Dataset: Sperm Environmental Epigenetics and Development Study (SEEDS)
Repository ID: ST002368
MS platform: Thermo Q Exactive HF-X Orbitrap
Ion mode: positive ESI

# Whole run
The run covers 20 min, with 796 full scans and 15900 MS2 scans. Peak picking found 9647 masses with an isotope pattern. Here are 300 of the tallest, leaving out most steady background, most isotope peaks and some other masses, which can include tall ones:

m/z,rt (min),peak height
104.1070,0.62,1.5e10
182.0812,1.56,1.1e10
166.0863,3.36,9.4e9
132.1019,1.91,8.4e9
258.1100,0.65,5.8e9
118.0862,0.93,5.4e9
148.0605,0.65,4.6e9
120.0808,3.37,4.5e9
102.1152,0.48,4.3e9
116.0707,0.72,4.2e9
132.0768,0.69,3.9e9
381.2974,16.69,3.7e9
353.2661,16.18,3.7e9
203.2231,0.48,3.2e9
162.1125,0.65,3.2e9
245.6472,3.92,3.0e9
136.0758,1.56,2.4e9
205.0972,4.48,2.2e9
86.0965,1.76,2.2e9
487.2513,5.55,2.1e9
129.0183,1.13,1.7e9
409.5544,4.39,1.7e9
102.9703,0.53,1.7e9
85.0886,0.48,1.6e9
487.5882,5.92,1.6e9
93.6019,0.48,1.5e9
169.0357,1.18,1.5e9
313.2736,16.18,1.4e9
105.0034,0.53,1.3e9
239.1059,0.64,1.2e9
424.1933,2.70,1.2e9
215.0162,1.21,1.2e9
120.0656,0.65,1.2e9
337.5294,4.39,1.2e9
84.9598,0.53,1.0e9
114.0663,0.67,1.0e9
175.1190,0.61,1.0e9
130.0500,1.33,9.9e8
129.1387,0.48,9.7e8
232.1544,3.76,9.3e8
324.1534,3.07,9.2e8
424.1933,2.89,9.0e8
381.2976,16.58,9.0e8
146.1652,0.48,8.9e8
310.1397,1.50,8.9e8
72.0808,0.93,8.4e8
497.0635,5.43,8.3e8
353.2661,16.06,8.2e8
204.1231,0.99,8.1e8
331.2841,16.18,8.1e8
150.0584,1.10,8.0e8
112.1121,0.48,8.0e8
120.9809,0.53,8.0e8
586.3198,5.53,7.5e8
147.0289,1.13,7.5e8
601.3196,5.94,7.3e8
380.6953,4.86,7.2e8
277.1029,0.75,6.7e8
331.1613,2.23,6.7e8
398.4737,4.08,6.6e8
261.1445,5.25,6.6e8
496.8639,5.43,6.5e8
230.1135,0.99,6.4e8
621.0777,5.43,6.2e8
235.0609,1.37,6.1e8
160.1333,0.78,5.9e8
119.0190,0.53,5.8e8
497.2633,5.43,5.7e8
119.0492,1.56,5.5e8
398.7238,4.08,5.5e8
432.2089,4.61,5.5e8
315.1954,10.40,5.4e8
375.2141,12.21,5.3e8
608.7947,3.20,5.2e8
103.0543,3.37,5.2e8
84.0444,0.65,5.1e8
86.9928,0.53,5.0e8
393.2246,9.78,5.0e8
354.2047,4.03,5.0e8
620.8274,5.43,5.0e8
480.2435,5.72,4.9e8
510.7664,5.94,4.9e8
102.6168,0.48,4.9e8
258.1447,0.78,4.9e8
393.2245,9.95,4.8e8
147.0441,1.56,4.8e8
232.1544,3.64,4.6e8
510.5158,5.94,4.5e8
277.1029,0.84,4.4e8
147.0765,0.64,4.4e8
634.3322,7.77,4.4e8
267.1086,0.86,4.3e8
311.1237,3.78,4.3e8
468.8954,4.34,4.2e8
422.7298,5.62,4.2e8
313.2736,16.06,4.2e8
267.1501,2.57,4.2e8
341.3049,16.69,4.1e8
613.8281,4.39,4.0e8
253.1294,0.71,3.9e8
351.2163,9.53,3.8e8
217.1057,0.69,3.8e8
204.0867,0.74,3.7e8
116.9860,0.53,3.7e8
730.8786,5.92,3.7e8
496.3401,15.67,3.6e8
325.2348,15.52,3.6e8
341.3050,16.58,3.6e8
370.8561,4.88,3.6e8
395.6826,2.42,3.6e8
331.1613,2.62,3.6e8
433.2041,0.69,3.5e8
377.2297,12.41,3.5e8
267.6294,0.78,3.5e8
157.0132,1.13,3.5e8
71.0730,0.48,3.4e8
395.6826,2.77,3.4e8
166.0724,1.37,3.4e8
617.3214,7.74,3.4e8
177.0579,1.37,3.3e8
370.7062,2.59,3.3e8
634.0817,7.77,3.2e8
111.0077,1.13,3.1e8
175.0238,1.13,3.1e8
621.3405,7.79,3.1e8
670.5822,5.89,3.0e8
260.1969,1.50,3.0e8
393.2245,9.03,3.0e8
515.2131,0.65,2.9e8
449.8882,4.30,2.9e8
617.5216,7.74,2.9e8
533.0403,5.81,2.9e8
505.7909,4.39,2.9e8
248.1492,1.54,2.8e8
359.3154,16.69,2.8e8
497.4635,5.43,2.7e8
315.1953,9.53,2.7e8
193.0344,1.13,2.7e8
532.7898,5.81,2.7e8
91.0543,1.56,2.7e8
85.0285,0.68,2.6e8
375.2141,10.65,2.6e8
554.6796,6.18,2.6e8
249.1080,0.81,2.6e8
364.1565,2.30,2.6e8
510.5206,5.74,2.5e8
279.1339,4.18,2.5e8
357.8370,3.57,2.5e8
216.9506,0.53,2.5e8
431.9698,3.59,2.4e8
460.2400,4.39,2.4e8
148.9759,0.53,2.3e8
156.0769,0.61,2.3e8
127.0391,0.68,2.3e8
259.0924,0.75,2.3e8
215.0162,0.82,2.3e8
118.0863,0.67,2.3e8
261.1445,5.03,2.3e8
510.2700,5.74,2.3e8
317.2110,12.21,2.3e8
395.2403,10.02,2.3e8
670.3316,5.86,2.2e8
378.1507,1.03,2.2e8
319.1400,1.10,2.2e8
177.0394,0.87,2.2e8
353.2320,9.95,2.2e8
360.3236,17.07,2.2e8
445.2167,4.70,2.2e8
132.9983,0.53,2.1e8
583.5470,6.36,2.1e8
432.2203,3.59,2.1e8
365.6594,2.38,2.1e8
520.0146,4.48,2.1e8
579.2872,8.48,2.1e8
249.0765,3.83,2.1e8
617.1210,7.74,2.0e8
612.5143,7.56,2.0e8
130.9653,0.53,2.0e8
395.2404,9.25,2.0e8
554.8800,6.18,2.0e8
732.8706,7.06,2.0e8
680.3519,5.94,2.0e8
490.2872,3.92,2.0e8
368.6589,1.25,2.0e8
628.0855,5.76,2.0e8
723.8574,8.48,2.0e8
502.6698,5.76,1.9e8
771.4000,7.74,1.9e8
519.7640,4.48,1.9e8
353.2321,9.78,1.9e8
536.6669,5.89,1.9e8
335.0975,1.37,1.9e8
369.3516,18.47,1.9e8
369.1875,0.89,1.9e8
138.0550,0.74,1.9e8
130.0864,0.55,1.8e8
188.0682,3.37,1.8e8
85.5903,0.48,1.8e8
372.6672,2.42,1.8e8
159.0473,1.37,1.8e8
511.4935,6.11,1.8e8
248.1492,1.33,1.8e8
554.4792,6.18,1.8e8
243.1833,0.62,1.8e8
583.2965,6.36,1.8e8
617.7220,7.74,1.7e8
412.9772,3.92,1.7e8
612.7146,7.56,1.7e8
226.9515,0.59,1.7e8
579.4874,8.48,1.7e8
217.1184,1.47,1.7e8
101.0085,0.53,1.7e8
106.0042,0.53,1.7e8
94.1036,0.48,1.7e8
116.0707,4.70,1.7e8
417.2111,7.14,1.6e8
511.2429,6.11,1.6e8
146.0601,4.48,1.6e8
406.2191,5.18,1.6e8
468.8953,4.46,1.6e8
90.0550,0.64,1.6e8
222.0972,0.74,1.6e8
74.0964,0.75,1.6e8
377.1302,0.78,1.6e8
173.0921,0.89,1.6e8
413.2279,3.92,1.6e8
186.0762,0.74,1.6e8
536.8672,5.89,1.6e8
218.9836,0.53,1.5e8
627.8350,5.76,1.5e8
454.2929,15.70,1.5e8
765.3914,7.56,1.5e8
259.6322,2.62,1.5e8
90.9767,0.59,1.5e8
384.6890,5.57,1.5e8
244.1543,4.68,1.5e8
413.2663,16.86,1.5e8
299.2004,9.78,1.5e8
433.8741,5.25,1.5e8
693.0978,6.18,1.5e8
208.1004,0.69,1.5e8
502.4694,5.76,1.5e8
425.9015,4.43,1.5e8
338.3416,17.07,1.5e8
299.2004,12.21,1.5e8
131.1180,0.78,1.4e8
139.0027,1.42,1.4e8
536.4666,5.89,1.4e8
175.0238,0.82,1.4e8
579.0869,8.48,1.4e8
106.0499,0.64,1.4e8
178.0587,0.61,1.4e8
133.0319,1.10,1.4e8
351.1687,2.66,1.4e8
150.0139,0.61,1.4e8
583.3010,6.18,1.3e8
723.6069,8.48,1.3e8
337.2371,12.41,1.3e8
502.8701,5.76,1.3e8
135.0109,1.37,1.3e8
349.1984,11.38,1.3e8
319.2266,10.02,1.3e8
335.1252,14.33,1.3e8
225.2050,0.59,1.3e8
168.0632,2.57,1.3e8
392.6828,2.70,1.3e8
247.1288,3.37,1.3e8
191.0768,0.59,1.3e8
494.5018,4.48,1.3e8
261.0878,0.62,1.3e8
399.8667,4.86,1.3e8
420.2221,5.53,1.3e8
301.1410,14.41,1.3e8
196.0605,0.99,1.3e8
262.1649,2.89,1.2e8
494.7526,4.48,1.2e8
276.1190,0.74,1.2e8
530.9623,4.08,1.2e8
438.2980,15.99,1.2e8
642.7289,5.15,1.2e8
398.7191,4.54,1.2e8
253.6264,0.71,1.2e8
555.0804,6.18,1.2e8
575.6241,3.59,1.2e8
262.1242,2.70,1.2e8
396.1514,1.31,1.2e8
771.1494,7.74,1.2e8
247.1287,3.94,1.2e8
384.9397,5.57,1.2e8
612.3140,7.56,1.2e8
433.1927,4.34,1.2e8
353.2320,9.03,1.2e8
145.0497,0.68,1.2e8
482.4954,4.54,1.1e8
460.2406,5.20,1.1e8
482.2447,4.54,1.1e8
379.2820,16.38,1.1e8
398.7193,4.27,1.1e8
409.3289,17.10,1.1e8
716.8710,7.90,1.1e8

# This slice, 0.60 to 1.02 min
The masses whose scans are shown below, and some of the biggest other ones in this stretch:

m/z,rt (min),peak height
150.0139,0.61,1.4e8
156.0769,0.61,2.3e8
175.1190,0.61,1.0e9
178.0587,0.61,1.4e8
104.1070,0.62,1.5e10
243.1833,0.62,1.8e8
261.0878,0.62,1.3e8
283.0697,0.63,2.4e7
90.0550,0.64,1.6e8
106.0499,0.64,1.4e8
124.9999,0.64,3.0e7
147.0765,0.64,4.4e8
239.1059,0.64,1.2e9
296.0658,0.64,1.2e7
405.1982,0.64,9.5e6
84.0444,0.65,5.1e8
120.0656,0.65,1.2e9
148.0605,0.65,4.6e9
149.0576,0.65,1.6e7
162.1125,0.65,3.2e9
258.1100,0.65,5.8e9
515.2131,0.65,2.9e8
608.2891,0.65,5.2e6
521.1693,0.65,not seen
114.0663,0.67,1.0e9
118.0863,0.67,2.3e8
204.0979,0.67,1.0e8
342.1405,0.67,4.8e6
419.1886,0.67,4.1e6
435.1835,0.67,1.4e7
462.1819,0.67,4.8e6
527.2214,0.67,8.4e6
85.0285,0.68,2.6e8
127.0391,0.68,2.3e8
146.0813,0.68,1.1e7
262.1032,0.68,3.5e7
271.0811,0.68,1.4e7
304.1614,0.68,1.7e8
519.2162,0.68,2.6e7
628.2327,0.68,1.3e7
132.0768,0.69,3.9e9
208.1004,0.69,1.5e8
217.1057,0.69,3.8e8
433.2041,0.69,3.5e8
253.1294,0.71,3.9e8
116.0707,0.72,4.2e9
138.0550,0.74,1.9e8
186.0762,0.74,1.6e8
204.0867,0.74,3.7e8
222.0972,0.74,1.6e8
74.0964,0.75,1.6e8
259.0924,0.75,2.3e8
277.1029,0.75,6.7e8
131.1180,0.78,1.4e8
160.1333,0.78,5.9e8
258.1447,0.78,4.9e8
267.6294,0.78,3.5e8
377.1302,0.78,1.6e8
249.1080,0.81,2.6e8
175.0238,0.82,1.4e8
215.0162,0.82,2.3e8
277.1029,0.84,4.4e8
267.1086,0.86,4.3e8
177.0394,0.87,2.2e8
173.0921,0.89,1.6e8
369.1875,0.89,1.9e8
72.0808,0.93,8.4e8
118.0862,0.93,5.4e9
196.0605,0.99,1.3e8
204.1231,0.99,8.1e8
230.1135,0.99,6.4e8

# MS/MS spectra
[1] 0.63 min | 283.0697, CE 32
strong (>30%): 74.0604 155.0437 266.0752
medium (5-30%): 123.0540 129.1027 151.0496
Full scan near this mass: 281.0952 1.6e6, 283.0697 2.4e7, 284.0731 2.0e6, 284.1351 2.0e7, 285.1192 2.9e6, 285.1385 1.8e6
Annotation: Small ions: 129.1027 C6H13N2O+, 74.0604 C3H8NO+. Formula: undetermined. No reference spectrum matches.

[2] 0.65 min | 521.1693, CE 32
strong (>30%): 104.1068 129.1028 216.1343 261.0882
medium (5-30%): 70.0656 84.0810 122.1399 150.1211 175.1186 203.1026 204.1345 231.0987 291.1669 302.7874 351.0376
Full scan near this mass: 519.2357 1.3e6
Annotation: Possibly a dimer of the ion at 261.0882. Small ions: 129.1028 C6H13N2O+, 104.1068 C5H14NO+, 84.0810 C5H10N+, 70.0656 C4H8N+. Commonly read as 104.1068 (choline), 84.0810 (lysine or pipecolate immonium), though other structures fit. Formula: undetermined. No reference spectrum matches.

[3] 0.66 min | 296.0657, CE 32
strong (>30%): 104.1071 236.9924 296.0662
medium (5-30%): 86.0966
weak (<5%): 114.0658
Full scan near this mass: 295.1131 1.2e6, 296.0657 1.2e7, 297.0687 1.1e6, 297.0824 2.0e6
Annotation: C8H20NO6P, seen as [M+K]+; assigned to Glycero-3-phosphocholine, C[N+](C)(C)CCOP(=O)([O-])OCC(O)CO.
Fragment ions: 296.0662: C8H20KNO6P+ precursor | 236.9924: C5H11KO6P+ (loss of C3H9N) | 104.1071: C5H14NO+ choline | 86.0966: C5H12N+
Structure candidates for C8H20NO6P [M+K]+, most likely first: Glycero-3-phosphocholine, C[N+](C)(C)CCOP(=O)([O-])OCC(O)CO 0.95 | none of these 0.05

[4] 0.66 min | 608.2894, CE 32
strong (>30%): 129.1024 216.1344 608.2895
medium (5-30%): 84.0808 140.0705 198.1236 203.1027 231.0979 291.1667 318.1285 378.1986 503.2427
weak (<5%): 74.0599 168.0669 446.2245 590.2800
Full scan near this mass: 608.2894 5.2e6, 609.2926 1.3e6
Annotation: C23H42N7O12+; most likely C23H41N7O12 as [M+H]+. No structure assigned.
Fragment ions: 608.2895: C23H42N7O12+ precursor | 378.1986: C14H28N5O7+ | 291.1667: C11H23N4O5+ | 231.0979: C9H15N2O5+ | 216.1344: C9H18N3O3+ | 203.1027: C8H15N2O4+ | 198.1236: C9H16N3O2+ | 140.0705: C7H10NO2+ | 129.1024: C6H13N2O+ | 84.0808: C5H10N+

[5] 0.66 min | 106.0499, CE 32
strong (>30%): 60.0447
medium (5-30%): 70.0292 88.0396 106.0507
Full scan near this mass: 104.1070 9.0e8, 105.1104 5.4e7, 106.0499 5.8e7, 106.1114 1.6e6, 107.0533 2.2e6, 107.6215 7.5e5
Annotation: Composition C3H8NO3+; not identified further. Likely class: Carboxylic acids and derivatives.
Fragment ions: 106.0507: C3H8NO3+ precursor | 88.0396: C3H6NO2+ (loss of H2O) | 70.0292: C3H4NO+ (loss of 2 H2O) | 60.0447: C2H6NO+ (loss of CH2O2)

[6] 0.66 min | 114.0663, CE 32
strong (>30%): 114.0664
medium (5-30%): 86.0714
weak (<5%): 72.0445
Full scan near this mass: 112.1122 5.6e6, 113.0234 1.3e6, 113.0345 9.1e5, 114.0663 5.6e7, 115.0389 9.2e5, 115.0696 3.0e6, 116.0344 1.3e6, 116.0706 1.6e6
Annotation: Composition C4H8N3O+; not identified further. May be an in-source fragment.
Fragment ions: 114.0664: C4H8N3O+ precursor | 86.0714: C3H8N3+ (loss of CO) | 72.0445: C3H6NO+ (loss of CH2N2)

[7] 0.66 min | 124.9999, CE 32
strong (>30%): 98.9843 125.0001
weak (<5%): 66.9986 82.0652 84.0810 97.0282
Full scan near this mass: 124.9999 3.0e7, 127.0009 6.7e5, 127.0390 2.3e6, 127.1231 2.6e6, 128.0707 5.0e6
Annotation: Composition C2H6O4P+; not identified further. May be an in-source fragment.
Fragment ions: 125.0001: C2H6O4P+ precursor | 98.9843: H4O4P+ (loss of C2H2)

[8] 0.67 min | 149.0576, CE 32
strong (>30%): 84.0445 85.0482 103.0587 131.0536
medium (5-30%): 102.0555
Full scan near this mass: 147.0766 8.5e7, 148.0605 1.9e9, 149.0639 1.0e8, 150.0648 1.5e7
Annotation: Small ions: 102.0555 C4H8NO2+, 84.0445 C4H6NO+. Commonly read as 84.0445 (glutamate or glutamine fragment), though other structures fit. Formula: undetermined. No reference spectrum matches. The spectrum may be mixed.

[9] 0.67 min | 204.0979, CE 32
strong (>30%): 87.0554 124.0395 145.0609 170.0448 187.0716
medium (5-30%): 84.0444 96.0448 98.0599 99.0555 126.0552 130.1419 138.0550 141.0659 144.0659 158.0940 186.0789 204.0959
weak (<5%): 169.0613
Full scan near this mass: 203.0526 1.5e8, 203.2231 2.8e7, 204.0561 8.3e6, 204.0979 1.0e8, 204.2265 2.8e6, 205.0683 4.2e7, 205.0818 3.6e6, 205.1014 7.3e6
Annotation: C7H14N3O4+; most likely C7H13N3O4 as [M+H]+. No structure assigned.
Fragment ions: 204.0959: C7H14N3O4+ precursor | 187.0716: C7H11N2O4+ (loss of NH3) | 169.0613: C7H9N2O3+ (loss of H2O + NH3) | 145.0609: C5H9N2O3+ (loss of C2H5NO) | 144.0659: C6H10NO3+ (loss of CH4N2O) | 141.0659: C6H9N2O2+ (loss of CH5NO2) | 126.0552: C6H8NO2+ (loss of CH6N2O2) | 124.0395: C6H6NO2+ | 99.0555: C4H7N2O+ | 98.0599: C5H8NO+ | 96.0448: C5H6NO+ | 87.0554: C3H7N2O+ | 84.0444: C4H6NO+
Structure candidates for C7H13N3O4 [M+H]+, most likely first: Asn-Ala, CC(NC(=O)C(N)CC(N)=O)C(=O)O 0.54 | none of these 0.46

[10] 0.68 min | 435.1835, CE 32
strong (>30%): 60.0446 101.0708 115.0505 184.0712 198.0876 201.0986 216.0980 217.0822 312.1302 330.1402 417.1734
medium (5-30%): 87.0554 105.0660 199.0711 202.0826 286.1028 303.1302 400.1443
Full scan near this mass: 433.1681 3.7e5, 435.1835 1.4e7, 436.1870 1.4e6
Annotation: Precursor loses H2O to 417.1734. Formula candidates: C15H27N6O9+ 0.70. The first would be C15H26N6O9 as [M+H]+. Under C15H27N6O9+: fragment formulas: 417.1734 C15H25N6O8+, 330.1402 C12H20N5O6+, 303.1302 C11H19N4O6+, 286.1028 C11H16N3O6+, 217.0822 C8H13N2O5+, 216.0980 C8H14N3O4+, 202.0826 C7H12N3O4+, 201.0986 C7H13N4O3+, 199.0711 C8H11N2O4+, 198.0876 C8H12N3O3+, 184.0712 C7H10N3O3+, 115.0505 C4H7N2O2+, 105.0660 C3H9N2O2+, 101.0708 C4H9N2O+, 87.0554 C3H7N2O+, 60.0446 C2H6NO+. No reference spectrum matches.

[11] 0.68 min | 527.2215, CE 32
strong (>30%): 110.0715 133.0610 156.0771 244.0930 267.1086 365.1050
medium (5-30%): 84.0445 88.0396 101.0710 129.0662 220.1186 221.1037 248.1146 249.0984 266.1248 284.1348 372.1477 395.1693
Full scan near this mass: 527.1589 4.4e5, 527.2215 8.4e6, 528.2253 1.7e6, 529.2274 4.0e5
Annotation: C20H31N8O9+; most likely C20H30N8O9 as [M+H]+. No structure assigned.
Fragment ions: 372.1477: C9H22N7O9+ | 365.1050: C10H17N6O9+ | 266.1248: C11H16N5O3+ | 249.0984: C11H13N4O3+ | 248.1146: C11H14N5O2+ | 244.0930: C9H14N3O5+ | 221.1037: C10H13N4O2+ | 156.0771: C6H10N3O2+ | 133.0610: C4H9N2O3+ | 129.0662: C5H9N2O2+ | 110.0715: C5H8N3+ | 101.0710: C4H9N2O+ | 88.0396: C3H6NO2+ | 84.0445: C4H6NO+
Structure candidates for C20H30N8O9 [M+H]+, most likely first: NC(=O)CCC(NC(=O)C(N)CC(=O)O)C(=O)NC(CCC(N)=O)C(=O)NC(Cc1cnc[nH]1)C(=O)O (in silico) 0.18 | none of these 0.82

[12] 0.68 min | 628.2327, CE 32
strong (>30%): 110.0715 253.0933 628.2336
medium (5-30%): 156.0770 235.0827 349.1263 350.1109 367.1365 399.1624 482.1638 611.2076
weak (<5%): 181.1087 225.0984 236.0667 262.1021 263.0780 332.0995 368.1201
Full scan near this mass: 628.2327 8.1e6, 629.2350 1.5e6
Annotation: C23H34N9O12+; most likely C23H33N9O12 as [M+H]+. No structure assigned.
Fragment ions: 628.2336: C23H34N9O12+ precursor | 611.2076: C23H31N8O12+ (loss of NH3) | 482.1638: C18H24N7O9+ | 349.1263: C14H17N6O5+ | 263.0780: C11H11N4O4+ | 253.0933: C10H13N4O4+ | 236.0667: C10H10N3O4+ | 235.0827: C10H11N4O3+ | 225.0984: C9H13N4O3+ | 181.1087: C8H13N4O+ | 156.0770: C6H10N3O2+ | 110.0715: C5H8N3+
Structure candidates for C23H33N9O12 [M+H]+, most likely first: NC(=O)CCC(NC(=O)C(CC(=O)O)NC(=O)C(Cc1cnc[nH]1)NC(=O)C(CC(=O)O)NC(=O)C(N)CC(N)=O)C(=O)O (in silico) 0.15 | none of these 0.85

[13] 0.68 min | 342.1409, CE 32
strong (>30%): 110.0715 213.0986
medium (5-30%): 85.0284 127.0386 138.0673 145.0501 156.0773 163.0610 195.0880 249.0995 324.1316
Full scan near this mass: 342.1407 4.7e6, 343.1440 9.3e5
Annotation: C13H20N5O6+; most likely C13H19N5O6 as [M+H]+. No structure assigned. Likely class: Carboxylic acids and derivatives.
Fragment ions: 324.1316: C13H18N5O5+ (loss of H2O) | 213.0986: C8H13N4O3+ | 195.0880: C8H11N4O2+ | 156.0773: C6H10N3O2+ | 127.0386: C6H7O3+ | 110.0715: C5H8N3+ | 85.0284: C4H5O2+
Structure candidates for C13H19N5O6 [M+H]+, most likely first: NC(CCC(=O)NC(Cc1cnc[nH]1)C(=O)NCC(=O)O)C(=O)O (in silico) 0.22 | none of these 0.78

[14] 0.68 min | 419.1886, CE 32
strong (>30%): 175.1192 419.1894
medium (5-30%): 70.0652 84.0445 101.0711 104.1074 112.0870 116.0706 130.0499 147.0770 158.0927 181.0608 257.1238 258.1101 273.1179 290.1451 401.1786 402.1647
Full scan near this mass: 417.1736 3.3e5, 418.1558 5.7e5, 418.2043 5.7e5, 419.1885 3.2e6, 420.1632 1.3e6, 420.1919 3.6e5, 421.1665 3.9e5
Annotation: C15H27N6O8+; most likely C15H26N6O8 as [M+H]+. No structure assigned.
Fragment ions: 419.1894: C15H27N6O8+ precursor | 401.1786: C15H25N6O7+ (loss of H2O) | 290.1451: C10H20N5O5+ | 181.0608: C8H9N2O3+ | 175.1192: C6H15N4O2+ | 158.0927: C6H12N3O2+ | 147.0770: C5H11N2O3+ | 130.0499: C5H8NO3+ | 116.0706: C5H10NO2+ | 112.0870: C5H10N3+ | 104.1074: C5H14NO+ | 101.0711: C4H9N2O+ | 84.0445: C4H6NO+ | 70.0652: C4H8N+
Structure candidates for C15H26N6O8 [M+H]+, most likely first: Pinealon, NC(N)=NCCCC(NC(=O)C(CC(=O)O)NC(=O)C(N)CCC(=O)O)C(=O)O 0.28 | none of these 0.72

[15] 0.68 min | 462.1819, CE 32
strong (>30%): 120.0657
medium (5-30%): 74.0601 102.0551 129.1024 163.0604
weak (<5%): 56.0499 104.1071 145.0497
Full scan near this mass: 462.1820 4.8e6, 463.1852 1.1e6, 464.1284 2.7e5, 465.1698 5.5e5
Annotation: Small ions: 163.0604 C6H11O5+, 129.1024 C6H13N2O+, 120.0657 C4H10NO3+, 102.0551 C4H8NO2+, 74.0601 C3H8NO+. Formula: undetermined. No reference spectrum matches.

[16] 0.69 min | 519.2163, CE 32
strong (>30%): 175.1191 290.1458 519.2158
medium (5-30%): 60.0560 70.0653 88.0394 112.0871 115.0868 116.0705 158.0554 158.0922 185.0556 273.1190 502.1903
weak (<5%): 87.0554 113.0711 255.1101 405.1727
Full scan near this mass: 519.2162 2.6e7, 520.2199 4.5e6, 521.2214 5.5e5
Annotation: C18H31N8O10+; most likely C18H30N8O10 as [M+H]+. No structure assigned.
Fragment ions: 519.2158: C18H31N8O10+ precursor | 502.1903: C18H28N7O10+ (loss of NH3) | 405.1727: C14H25N6O8+ | 290.1458: C10H20N5O5+ | 255.1101: C11H11N8+ | 185.0556: C7H9N2O4+ | 175.1191: C6H15N4O2+ | 158.0922: C6H12N3O2+ | 158.0554: C5H8N3O3+ | 116.0705: C5H10NO2+ | 115.0868: C5H11N2O+ | 113.0711: C5H9N2O+ | 112.0871: C5H10N3+ | 88.0394: C3H6NO2+ | 87.0554: C3H7N2O+ | 70.0653: C4H8N+
Structure candidates for C18H30N8O10 [M+H]+, most likely first: N=C(N)NCCCC(NC(=O)C(CC(=O)O)NC(=O)C(CC(=O)O)NC(=O)C(N)CC(N)=O)C(=O)O (in silico) 0.07 | N=C(N)NCCCC(NC(=O)CC(NC(=O)C(CC(=O)O)NC(=O)C(N)CC(N)=O)C(=O)O)C(=O)O (in silico) 0.03 | none of these 0.90

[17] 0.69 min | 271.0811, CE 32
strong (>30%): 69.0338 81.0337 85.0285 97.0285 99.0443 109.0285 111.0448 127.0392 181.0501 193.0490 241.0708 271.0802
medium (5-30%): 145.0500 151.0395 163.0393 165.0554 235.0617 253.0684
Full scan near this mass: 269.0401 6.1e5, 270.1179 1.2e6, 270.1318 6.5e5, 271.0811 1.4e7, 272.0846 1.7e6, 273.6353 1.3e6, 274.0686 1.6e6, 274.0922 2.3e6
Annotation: Formula only (level 4): ion C12H15O7+; adduct uncertain.
Fragment ions: 271.0802: C12H15O7+ precursor | 241.0708: C11H13O6+ (loss of CH2O) | 193.0490: C10H9O4+ (loss of C2H6O3) | 181.0501: C9H9O4+ (loss of C3H6O3) | 165.0554: C9H9O3+ | 163.0393: C9H7O3+ | 151.0395: C8H7O3+ | 145.0500: C6H9O4+ | 127.0392: C6H7O3+ | 111.0448: C6H7O2+ | 109.0285: C6H5O2+ | 99.0443: C5H7O2+ | 97.0285: C5H5O2+ | 85.0285: C4H5O2+ | 81.0337: C5H5O+ | 69.0338: C4H5O+

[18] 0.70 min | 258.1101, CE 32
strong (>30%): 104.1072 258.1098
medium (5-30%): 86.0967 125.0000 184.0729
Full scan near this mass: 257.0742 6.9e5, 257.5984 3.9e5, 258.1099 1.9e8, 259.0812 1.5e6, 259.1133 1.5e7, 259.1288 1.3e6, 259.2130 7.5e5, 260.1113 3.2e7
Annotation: Appears at about the same time as scan 3, and together they fit one molecule, C8H20NO6P, as [M+K]+ there and [M+H]+ here. Glycero-3-phosphocholine, C8H20NO6P, [M+H]+, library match (level 2). SMILES C[N+](C)(C)CCOP(=O)([O-])OCC(O)CO.
Fragment ions: 258.1098: C8H21NO6P+ precursor | 184.0729: C5H15NO4P+ (loss of C3H6O2) | 125.0000: C2H6O4P+ | 104.1072: C5H14NO+ | 86.0967: C5H12N+

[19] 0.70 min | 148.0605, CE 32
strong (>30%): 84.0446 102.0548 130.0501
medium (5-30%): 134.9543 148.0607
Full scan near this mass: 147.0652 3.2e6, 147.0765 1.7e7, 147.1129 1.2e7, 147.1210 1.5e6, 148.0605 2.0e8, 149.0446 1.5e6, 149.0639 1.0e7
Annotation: C5H9NO4, seen as [M+H]+; assigned to glutamic acid, NC(CCC(=O)O)C(=O)O.
Fragment ions: 148.0607: C5H10NO4+ precursor | 130.0501: C5H8NO3+ (loss of H2O) | 102.0548: C4H8NO2+ (loss of CH2O2) | 84.0446: C4H6NO+ (loss of CH2O2 + H2O)
Structure candidates for C5H9NO4 [M+H]+, most likely first: glutamic acid, NC(CCC(=O)O)C(=O)O 0.93 | none of these 0.07

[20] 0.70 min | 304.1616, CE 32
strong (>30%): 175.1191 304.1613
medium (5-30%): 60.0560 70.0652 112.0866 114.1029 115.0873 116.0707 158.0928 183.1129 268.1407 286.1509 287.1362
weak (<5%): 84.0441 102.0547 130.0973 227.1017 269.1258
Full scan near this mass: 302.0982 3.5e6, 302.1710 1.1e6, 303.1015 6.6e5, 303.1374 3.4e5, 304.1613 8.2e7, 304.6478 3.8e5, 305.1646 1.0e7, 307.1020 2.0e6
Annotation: Composition C11H22N5O5+; not identified further.
Fragment ions: 304.1613: C11H22N5O5+ precursor | 287.1362: C11H19N4O5+ (loss of NH3) | 286.1509: C11H20N5O4+ (loss of H2O) | 268.1407: C11H18N5O3+ (loss of 2 H2O) | 183.1129: C9H15N2O2+ | 175.1191: C6H15N4O2+ | 158.0928: C6H12N3O2+ | 130.0973: C5H12N3O+ | 116.0707: C5H10NO2+ | 115.0873: C5H11N2O+ | 114.1029: C5H12N3+ | 112.0866: C5H10N3+ | 102.0547: C4H8NO2+ | 84.0441: C4H6NO+ | 70.0652: C4H8N+

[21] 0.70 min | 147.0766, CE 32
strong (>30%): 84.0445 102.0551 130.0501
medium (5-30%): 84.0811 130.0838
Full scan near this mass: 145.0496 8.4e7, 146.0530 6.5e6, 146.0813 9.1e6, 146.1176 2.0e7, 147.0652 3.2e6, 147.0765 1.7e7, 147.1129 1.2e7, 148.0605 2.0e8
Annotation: [M+H]+, C5H10N2O3, C(CC(=N)O)C(N)C(=O)O, Glutamine [level 2].
Fragment ions: 130.0501: C5H8NO3+ (loss of NH3) | 102.0551: C4H8NO2+ (loss of CH3NO) | 84.0445: C4H6NO+ (loss of CH5NO2)

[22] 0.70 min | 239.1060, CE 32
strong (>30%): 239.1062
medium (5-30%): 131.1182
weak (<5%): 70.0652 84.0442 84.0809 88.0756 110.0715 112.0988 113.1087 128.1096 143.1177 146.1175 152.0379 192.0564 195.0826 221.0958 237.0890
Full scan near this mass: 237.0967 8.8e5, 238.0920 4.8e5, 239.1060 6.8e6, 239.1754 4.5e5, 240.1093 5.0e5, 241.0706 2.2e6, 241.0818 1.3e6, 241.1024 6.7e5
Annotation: Tentative: 4-(2-Hydroxyethyl)-1-piperazineethanesulfonic acid (C8H18N2O4S, [M+H]+), O=S(=O)([O-])CCN1CC[NH+](CCO)CC1, or a close isomer.
Fragment ions: 239.1062: C8H19N2O4S+ precursor | 221.0958: C8H17N2O3S+ (loss of H2O) | 152.0379: C4H10NO3S+ (loss of C4H9NO) | 143.1177: C7H15N2O+ (loss of CH4O3S) | 131.1182: C6H15N2O+ | 88.0756: C4H10NO+ | 84.0809: C5H10N+ | 70.0652: C4H8N+

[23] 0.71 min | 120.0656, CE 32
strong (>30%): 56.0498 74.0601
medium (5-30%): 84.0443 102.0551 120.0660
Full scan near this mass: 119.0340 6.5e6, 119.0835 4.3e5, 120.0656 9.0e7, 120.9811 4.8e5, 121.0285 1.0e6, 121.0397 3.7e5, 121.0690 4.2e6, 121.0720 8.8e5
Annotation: Composition C4H10NO3+; not identified further. Likely class: Carboxylic acids and derivatives.
Fragment ions: 120.0660: C4H10NO3+ precursor | 102.0551: C4H8NO2+ (loss of H2O) | 84.0443: C4H6NO+ (loss of 2 H2O) | 74.0601: C3H8NO+ (loss of CH2O2) | 56.0498: C3H6N+ (loss of CH2O2 + H2O)

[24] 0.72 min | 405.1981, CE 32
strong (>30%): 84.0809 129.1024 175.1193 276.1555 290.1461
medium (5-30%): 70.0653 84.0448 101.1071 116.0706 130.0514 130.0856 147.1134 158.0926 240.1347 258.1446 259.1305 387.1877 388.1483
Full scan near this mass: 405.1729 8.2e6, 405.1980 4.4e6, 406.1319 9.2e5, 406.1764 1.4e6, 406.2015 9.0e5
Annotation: C16H29N4O8+; most likely C16H28N4O8 as [M+H]+. No structure assigned.
Fragment ions: 387.1877: C16H27N4O7+ (loss of H2O) | 276.1555: C11H22N3O5+ | 258.1446: C11H20N3O4+ | 240.1347: C11H18N3O3+ | 175.1193: C6H15N4O2+ | 158.0926: C6H12N3O2+ | 147.1134: C6H15N2O2+ | 130.0856: C6H12NO2+ | 129.1024: C6H13N2O+ | 116.0706: C5H10NO2+ | 101.1071: C5H13N2+ | 84.0809: C5H10N+ | 84.0448: C4H6NO+ | 70.0653: C4H8N+

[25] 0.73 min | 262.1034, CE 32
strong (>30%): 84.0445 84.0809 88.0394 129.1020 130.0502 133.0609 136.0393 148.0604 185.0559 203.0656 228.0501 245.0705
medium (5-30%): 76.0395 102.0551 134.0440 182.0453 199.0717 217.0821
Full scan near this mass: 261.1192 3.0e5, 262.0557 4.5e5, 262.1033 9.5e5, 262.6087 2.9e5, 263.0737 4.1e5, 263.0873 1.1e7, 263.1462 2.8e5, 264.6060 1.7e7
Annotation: C9H16N3O6+; most likely C9H15N3O6 as [M+H]+. No structure assigned.
Fragment ions: 217.0821: C8H13N2O5+ (loss of CH3NO) | 203.0656: C7H11N2O5+ (loss of C2H5NO) | 199.0717: C8H11N2O4+ (loss of CH5NO2) | 185.0559: C7H9N2O4+ (loss of C2H7NO2) | 182.0453: C8H8NO4+ | 148.0604: C5H10NO4+ | 136.0393: C7H6NO2+ | 134.0440: C4H8NO4+ | 133.0609: C4H9N2O3+ | 130.0502: C5H8NO3+ | 129.1020: C6H13N2O+ | 102.0551: C4H8NO2+ | 88.0394: C3H6NO2+ | 84.0809: C5H10N+ | 84.0445: C4H6NO+ | 76.0395: C2H6NO2+

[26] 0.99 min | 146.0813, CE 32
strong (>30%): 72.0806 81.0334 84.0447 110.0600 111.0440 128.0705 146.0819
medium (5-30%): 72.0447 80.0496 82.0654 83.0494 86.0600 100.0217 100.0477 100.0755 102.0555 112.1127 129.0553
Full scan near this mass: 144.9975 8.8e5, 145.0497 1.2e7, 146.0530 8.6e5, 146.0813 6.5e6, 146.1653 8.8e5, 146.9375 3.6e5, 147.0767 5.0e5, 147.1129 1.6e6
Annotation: Composition C6H12NO3+; not identified further.
Fragment ions: 146.0819: C6H12NO3+ precursor | 129.0553: C6H9O3+ (loss of NH3) | 128.0705: C6H10NO2+ (loss of H2O) | 111.0440: C6H7O2+ (loss of H2O + NH3) | 110.0600: C6H8NO+ (loss of 2 H2O) | 102.0555: C4H8NO2+ (loss of C2H4O) | 100.0755: C5H10NO+ (loss of CH2O2) | 86.0600: C4H8NO+ (loss of C2H4O2) | 84.0447: C4H6NO+ (loss of C2H6O2) | 83.0494: C5H7O+ (loss of CH5NO2) | 82.0654: C5H8N+ (loss of CH2O2 + H2O) | 81.0334: C5H5O+ | 80.0496: C5H6N+ | 72.0806: C4H10N+ (loss of C2H2O3) | 72.0447: C3H6NO+ (loss of C3H6O2)

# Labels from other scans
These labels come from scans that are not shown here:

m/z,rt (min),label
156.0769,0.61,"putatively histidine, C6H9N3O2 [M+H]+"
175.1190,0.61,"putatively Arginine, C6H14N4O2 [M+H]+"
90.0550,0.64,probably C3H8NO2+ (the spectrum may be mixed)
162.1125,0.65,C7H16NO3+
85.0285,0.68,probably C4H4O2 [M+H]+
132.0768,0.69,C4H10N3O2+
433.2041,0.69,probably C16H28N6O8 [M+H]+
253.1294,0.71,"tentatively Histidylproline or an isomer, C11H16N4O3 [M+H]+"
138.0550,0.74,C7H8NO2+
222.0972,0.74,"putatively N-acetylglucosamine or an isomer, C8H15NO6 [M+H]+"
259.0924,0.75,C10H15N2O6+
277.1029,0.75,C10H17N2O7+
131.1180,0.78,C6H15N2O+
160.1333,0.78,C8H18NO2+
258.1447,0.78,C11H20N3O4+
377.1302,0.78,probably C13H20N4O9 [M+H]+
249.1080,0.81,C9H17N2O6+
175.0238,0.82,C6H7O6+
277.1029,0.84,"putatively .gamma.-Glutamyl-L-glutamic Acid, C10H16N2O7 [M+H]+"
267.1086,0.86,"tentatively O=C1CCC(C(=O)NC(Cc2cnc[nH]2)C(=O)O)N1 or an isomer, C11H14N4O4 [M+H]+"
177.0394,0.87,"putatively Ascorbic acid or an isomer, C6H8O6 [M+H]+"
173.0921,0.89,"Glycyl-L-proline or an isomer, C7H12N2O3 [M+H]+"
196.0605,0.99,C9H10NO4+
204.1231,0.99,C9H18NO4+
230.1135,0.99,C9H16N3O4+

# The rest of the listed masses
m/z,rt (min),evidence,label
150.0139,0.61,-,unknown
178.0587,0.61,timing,probably [M+Na]+ of the molecule that gives 156.0769 (putatively histidine)
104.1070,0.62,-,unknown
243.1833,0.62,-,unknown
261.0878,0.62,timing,"probably [M+Na]+ of the molecule that gives 239.1059 (C8H18N2O4S), usually a lab contaminant"
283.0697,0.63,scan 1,unknown
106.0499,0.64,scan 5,C3H8NO3+
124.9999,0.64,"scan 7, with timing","C2H6O4P+, probably an in-source fragment of the molecule that gives 258.1100 (putatively Glycero-3-phosphocholine)"
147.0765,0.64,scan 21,"putatively Glutamine, C5H10N2O3 [M+H]+"
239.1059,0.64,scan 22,"tentatively 4-(2-Hydroxyethyl)-1-piperazineethanesulfonic acid or an isomer, C8H18N2O4S [M+H]+, usually a lab contaminant"
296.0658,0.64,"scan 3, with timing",probably [M+K]+ of the molecule that gives 258.1100 (putatively Glycero-3-phosphocholine)
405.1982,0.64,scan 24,probably C16H28N4O8 [M+H]+
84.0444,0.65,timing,probably an in-source fragment of the molecule that gives 148.0605 (glutamic acid)
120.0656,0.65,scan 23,C4H10NO3+
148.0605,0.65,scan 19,"glutamic acid, C5H9NO4 [M+H]+"
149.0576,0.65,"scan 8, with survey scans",probably an isotope peak of 148.0605
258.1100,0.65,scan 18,"putatively Glycero-3-phosphocholine, C8H20NO6P [M+H]+"
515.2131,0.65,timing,probably [2M+H]+ of the molecule that gives 258.1100 (putatively Glycero-3-phosphocholine)
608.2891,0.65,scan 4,probably C23H41N7O12 [M+H]+
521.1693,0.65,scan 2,unknown
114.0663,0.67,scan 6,C4H8N3O+
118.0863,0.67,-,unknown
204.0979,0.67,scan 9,probably C7H13N3O4 [M+H]+
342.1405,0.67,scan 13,probably C13H19N5O6 [M+H]+
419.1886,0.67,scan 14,probably C15H26N6O8 [M+H]+
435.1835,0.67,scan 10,unknown
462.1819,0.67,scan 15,unknown
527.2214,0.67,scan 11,probably C20H30N8O9 [M+H]+
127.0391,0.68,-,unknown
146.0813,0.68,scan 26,C6H12NO3+
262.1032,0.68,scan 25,probably C9H15N3O6 [M+H]+
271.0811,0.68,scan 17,C12H15O7+
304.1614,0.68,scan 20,C11H22N5O5+
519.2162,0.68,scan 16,probably C18H30N8O10 [M+H]+
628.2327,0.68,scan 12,probably C23H33N9O12 [M+H]+
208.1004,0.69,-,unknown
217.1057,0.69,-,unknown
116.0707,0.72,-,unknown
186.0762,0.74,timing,probably [M+H-2H2O]+ of the molecule that gives 222.0972 (putatively N-acetylglucosamine or an isomer)
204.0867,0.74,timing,probably [M+H-H2O]+ of the molecule that gives 222.0972 (putatively N-acetylglucosamine or an isomer)
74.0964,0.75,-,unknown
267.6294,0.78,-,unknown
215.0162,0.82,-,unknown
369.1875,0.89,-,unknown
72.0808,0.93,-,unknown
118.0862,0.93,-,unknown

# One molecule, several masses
- At 0.61 min, 2 masses probably come from one molecule, putatively histidine (C6H9N3O2): 156.0769 [M+H]+ and 178.0587 [M+Na]+.
- At 0.64 min, 2 masses probably come from one molecule, tentatively 4-(2-Hydroxyethyl)-1-piperazineethanesulfonic acid or an isomer (C8H18N2O4S), usually a lab contaminant: 239.1059 [M+H]+ and 261.0878 [M+Na]+.
- At 0.65 min, 4 masses probably come from one molecule, putatively Glycero-3-phosphocholine (C8H20NO6P): 258.1100 [M+H]+, 296.0658 [M+K]+, 515.2131 [2M+H]+ and 124.9999 fragment.
- At 0.65 min, 2 masses probably come from one molecule, glutamic acid (C5H9NO4): 148.0605 [M+H]+ and 84.0444 fragment.
- At 0.74 min, 3 masses probably come from one molecule, putatively N-acetylglucosamine or an isomer (C8H15NO6): 222.0972 [M+H]+, 204.0867 [M+H-H2O]+ and 186.0762 [M+H-2H2O]+.